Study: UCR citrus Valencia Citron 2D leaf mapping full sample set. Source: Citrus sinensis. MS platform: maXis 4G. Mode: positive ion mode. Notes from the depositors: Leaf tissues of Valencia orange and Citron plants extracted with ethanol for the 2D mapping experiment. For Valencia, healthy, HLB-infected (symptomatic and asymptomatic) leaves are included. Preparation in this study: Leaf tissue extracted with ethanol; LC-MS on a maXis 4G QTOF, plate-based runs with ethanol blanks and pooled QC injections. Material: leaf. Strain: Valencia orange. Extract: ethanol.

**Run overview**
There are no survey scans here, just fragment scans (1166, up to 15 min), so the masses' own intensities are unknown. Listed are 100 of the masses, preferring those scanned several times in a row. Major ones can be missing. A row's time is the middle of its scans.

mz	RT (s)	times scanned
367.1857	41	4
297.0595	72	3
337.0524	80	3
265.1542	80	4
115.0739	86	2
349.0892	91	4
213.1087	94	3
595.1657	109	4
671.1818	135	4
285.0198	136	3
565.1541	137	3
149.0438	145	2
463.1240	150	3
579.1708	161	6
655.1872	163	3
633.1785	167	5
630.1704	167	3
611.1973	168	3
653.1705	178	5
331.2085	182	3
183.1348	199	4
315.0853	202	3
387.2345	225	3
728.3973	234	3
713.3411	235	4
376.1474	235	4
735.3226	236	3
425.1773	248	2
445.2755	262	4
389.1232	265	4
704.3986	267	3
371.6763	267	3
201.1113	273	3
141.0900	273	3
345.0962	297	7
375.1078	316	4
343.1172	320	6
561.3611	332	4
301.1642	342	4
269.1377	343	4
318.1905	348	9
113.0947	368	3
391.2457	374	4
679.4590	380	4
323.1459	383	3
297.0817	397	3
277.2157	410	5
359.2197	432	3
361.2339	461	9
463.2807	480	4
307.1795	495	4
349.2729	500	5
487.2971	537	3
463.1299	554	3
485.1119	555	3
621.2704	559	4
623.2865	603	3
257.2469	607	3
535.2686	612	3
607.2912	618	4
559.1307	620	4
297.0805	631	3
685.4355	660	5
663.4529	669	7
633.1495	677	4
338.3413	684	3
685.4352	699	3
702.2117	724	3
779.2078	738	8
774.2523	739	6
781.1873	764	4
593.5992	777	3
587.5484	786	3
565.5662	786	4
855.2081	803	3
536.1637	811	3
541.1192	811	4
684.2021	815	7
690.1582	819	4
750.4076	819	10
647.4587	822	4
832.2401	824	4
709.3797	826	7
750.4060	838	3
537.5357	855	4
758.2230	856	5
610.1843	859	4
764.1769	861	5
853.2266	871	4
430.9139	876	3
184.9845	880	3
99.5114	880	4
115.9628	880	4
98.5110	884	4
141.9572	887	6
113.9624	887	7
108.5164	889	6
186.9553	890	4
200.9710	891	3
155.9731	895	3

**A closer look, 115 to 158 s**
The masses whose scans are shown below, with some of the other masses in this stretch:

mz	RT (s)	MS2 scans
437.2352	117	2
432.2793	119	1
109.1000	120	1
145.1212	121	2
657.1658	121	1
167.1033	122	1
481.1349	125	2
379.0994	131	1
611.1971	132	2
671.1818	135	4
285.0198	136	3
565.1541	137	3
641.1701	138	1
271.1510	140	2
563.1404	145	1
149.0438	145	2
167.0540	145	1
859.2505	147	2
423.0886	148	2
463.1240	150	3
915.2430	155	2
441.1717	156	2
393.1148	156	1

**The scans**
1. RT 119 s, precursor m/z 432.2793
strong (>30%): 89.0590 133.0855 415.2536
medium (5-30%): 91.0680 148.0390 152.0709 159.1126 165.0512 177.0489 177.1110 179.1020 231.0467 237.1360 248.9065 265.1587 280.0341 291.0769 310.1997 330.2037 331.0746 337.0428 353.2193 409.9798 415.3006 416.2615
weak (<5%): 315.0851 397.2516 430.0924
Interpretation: Tentative composition C18H42NO10+. Another ion of the same compound would help confirm this. Estimated probability 0.67.
Peak formulas, by exact mass:
89.0590: C4H9O2+
133.0855: C6H13O3+
152.0709: C8H10NO2+
177.1110: C8H17O4+
415.2536: C18H39O10+

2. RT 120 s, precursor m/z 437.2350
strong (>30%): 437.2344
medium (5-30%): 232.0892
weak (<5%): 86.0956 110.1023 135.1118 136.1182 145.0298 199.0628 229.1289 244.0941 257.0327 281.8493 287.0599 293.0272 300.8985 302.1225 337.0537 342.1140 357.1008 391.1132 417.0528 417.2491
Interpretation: No confident formula. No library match.

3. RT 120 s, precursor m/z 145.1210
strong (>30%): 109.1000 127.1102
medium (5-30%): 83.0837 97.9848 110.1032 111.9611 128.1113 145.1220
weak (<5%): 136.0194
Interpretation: C8H17O2+; most likely C8H16O2 as [M+H]+. No structure assigned. Estimated probability 0.86.
Peak formulas, by exact mass:
109.1000: C8H13+
127.1102: C8H15O+
145.1220: C8H17O2+ (precursor)
Possible structures for C8H16O2 [M+H]+ (probability):
Tetrahydro-2,5-dimethyl-2H-pyranmethanol, CC1CCC(C)(CO)OC1, p=0.13
other, p=0.87

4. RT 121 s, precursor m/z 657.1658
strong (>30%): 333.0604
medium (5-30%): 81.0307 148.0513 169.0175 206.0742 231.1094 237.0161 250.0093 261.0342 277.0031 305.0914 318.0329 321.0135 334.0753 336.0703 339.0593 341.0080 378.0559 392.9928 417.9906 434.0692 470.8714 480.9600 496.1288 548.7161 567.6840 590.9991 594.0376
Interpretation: C28H33O18+; most likely C28H32O18 as [M+H]+. No structure assigned. Estimated probability 0.75. Likely class: Flavonoids.
Peak formulas, by exact mass:
333.0604: C16H13O8+
392.9928: C12H9O15+

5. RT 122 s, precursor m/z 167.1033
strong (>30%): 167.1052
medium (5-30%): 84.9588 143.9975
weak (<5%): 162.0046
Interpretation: Elutes with scan 3, and together they fit one molecule, C8H16O2, as [M+H]+ there and [M+Na]+ here. The ion is then C8H16NaO2+.

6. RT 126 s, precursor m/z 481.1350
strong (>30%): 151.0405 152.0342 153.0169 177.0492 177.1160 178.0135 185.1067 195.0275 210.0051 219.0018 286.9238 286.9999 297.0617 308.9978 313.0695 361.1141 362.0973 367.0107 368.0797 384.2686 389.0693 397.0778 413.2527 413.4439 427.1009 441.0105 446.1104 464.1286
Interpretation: Tentative composition C22H25O12+. The call may need more than this one scan.

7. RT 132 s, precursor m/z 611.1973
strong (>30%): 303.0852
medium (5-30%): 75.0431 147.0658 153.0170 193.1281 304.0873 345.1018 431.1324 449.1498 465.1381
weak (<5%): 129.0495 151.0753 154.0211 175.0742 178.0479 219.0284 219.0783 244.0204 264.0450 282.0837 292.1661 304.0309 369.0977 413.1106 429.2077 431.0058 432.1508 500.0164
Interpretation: Tentatively Hesperidin, COc1ccc(C2CC(=O)c3c(O)cc(OC4OC(COC5OC(C)C(O)C(O)C5O)C(O)C(O)C4O)cc3O2)cc1O or a related isomer (C28H34O15, [M+H]+). Estimated probability 0.63.
Peak formulas, by exact mass:
75.0431: C3H7O2+
147.0658: C6H11O4+
153.0170: C7H5O4+
303.0852: C16H15O6+
345.1018: C11H21O12+
431.0058: C15H11O15+
431.1324: C22H23O9+
465.1381: C22H25O11+

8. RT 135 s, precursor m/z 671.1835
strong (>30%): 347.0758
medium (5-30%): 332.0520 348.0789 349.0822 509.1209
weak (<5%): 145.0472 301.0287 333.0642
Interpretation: C29H35O18+; most likely C29H34O18 as [M+H]+. No structure assigned. Estimated probability 0.97. Likely class: Flavonoids.
Peak formulas, by exact mass:
347.0758: C17H15O8+
Possible structures for C29H34O18 [M+H]+ (probability):
COc1cc(-c2oc3cc(O)c(OC)c(O)c3c(=O)c2OC2OC(COC3OC(CO)C(O)C(O)C3O)C(O)C(O)C2O)ccc1O, p=0.08
Limocitrin 3-O-sophoroside, COc1cc(-c2oc3c(OC)c(O)cc(O)c3c(=O)c2OC2OC(CO)C(O)C(O)C2OC2OC(CO)C(O)C(O)C2O)ccc1O, p=0.03
COc1cc(-c2oc3c(OC)c(O)cc(O)c3c(=O)c2OC2OC(COC3OC(CO)C(O)C(O)C3O)C(O)C(O)C2O)ccc1O (in silico), p=0.03
other, p=0.86

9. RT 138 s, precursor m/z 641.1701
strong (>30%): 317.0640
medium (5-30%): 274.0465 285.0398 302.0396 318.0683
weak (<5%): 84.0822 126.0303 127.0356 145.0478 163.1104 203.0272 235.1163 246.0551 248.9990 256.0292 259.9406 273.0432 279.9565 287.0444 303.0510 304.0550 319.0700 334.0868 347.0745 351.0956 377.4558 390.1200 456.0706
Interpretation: C28H33O17+; most likely C28H32O17 as [M+H]+. No structure assigned. Estimated probability 0.98.
Peak formulas, by exact mass:
145.0478: C6H9O4+
285.0398: C15H9O6+
317.0640: C16H13O7+
Possible structures for C28H32O17 [M+H]+ (probability):
Isorhamnetin 3-gentiobioside, COc1cc(-c2oc3cc(O)cc(O)c3c(=O)c2OC2OC(COC3OC(CO)C(O)C(O)C3O)C(O)C(O)C2O)ccc1O, p=0.09
Isorhamnetin 3-sophoroside, COc1cc(-c2oc3cc(O)cc(O)c3c(=O)c2OC2OC(CO)C(O)C(O)C2OC2OC(CO)C(O)C(O)C2O)ccc1O, p=0.07
other, p=0.84

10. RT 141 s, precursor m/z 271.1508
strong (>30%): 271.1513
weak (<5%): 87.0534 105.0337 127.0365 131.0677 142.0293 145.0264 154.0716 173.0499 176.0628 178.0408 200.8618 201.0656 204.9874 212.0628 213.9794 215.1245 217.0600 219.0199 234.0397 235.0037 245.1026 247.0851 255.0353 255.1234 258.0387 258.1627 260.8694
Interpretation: Tentative composition C12H24NaO5+. Another ion of the same compound would help confirm this.

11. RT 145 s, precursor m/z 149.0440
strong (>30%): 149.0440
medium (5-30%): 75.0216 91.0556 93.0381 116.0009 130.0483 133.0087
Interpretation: Tentative composition C6H13S2+. A better scan would help confirm this.

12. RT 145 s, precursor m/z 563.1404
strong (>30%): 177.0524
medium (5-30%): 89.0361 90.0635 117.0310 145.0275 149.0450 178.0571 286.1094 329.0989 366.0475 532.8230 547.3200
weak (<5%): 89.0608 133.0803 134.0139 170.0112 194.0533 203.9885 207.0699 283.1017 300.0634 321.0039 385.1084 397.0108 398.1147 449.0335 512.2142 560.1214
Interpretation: Tentative composition C26H27O14+. Much of the strong signal is not assigned to this ion.

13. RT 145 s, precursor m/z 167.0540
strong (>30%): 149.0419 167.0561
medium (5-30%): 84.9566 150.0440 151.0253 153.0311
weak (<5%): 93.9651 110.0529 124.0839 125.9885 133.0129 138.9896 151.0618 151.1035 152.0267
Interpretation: Composition C5H11O6+; not identified further. A better scan would help confirm this.

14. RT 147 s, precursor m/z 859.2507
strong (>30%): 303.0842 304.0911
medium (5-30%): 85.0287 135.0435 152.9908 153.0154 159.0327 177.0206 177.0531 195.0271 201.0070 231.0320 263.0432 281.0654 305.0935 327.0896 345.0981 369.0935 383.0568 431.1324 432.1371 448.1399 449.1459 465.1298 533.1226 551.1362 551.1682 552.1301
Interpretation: C37H47O23+; most likely C37H46O23 as [M+H]+. No structure assigned. Estimated probability 0.92.
Peak formulas, by exact mass:
85.0287: C4H5O2+
135.0435: C8H7O2+
177.0531: C10H9O3+
195.0271: C9H7O5+
281.0654: C13H13O7+
303.0842: C16H15O6+
327.0896: C11H19O11+
345.0981: C18H17O7+
369.0935: C20H17O7+
431.1324: C22H23O9+
533.1226: C14H29O21+
551.1362: C25H27O14+
Possible structures for C37H46O23 [M+H]+ (probability):
COc1cc(C2CC(=O)c3c(O)cc(OC4OC(COC(=O)CC(=O)O)C(O)C(O)C4OC4OC(C)C(O)C(O)C4OC4OC(CO)C(O)C(O)C4O)cc3O2)ccc1O (in silico), p=0.12
COc1ccc(C2CC(=O)c3c(O)cc(OC4OC(COC5OC(C)C(O)C(O)C5O)C(O)C(O)C4OC4OC(COC(=O)CC(=O)O)C(O)C(O)C4O)cc3O2)cc1O (in silico), p=0.04
other, p=0.84

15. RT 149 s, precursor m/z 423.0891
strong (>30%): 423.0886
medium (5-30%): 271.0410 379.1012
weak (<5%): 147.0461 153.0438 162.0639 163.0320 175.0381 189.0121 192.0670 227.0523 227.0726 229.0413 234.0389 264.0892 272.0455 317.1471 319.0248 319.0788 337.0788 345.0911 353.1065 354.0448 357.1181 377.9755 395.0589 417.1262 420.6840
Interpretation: Tentative composition C17H20NaO11+. Estimated probability 0.80.
Peak formulas, by exact mass:
175.0381: C10H7O3+
227.0523: C8H12NaO6+
271.0410: C9H12NaO8+
319.0248: C9H12NaO11+
345.0911: C16H18NaO7+
379.1012: C16H20NaO9+
395.0589: C15H16NaO11+
423.0886: C17H20NaO11+ (precursor)

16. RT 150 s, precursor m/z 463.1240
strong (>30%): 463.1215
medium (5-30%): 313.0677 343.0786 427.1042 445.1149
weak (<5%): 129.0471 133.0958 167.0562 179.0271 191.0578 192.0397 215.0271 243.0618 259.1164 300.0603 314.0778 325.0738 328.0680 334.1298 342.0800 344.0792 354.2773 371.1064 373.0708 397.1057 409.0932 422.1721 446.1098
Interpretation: Composition C22H23O11+; not identified further. Estimated probability 0.99.
Peak formulas, by exact mass:
313.0677: C17H13O6+
325.0738: C11H17O11+
343.0786: C18H15O7+
373.0708: C22H13O6+
409.0932: C22H17O8+
427.1042: C22H19O9+
445.1149: C22H21O10+
463.1215: C22H23O11+ (precursor)

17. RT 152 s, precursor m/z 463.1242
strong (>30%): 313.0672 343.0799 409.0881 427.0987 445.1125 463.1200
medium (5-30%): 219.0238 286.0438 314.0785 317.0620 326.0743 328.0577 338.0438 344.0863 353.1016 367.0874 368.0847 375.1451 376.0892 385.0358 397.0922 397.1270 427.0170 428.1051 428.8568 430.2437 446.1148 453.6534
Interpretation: Composition C22H23O11+; not identified further. Estimated probability 1.00.
Peak formulas, by exact mass:
313.0672: C17H13O6+
317.0620: C16H13O7+
343.0799: C18H15O7+
353.1016: C20H17O6+
375.1451: C20H23O7+
397.0922: C21H17O8+
409.0881: C22H17O8+
427.0987: C22H19O9+
445.1125: C22H21O10+
463.1200: C22H23O11+ (precursor)

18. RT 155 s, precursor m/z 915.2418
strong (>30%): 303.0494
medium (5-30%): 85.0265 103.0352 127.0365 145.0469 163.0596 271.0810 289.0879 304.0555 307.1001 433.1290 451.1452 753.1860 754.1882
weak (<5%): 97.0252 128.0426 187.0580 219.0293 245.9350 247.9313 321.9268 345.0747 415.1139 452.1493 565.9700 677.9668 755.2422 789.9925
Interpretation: C39H47O25+; most likely C39H46O25 as [M+H]+. No structure assigned. Estimated probability 0.87.
Peak formulas, by exact mass:
163.0596: C6H11O5+
271.0810: C12H15O7+
303.0494: C15H11O7+
307.1001: C12H19O9+
433.1290: C25H21O7+
753.1860: C33H37O20+

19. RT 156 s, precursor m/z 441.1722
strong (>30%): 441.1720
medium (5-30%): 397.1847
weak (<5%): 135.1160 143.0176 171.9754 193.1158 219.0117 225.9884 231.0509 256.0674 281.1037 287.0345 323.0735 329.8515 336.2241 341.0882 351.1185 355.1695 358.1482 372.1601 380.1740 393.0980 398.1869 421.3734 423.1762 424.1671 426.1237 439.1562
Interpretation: Tentative composition C19H30NaO10+.

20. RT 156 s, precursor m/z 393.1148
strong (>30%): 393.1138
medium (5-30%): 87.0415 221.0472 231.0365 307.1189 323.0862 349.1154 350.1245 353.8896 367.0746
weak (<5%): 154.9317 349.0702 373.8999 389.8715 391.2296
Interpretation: Formula candidates: C18H22ClN4O2S+, score 0.11. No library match.

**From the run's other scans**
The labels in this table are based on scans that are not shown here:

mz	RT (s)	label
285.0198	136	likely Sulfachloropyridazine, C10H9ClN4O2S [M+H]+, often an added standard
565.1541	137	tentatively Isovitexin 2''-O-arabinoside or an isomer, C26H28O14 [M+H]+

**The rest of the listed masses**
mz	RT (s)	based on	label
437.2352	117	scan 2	no label
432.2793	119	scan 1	tentatively C18H42NO10+
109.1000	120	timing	probably [M+H-2H2O]+ of the molecule that gives 145.1212 (C8H16O2)
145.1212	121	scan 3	probably C8H16O2 [M+H]+
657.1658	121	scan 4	probably C28H32O18 [M+H]+
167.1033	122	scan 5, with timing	probably [M+Na]+ of the molecule that gives 145.1212 (C8H16O2)
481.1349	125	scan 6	tentatively C22H25O12+
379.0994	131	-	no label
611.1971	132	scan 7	tentatively Hesperidin or an isomer, C28H34O15 [M+H]+
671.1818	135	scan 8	probably C29H34O18 [M+H]+
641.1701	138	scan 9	probably C28H32O17 [M+H]+
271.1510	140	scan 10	tentatively C12H24NaO5+
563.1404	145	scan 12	tentatively C26H27O14+ (the spectrum may be mixed)
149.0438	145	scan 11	tentatively C6H13S2+
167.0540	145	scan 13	probably C5H11O6+
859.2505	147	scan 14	probably C37H46O23 [M+H]+
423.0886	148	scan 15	tentatively C17H20NaO11+
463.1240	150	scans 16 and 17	C22H23O11+
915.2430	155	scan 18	probably C39H46O25 [M+H]+
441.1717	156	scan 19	tentatively C19H30NaO10+
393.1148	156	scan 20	no label

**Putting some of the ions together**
- At 121 s, 3 masses probably come from one molecule, C8H16O2: 145.1212 [M+H]+, 167.1033 [M+Na]+ and 109.1000 [M+H-2H2O]+.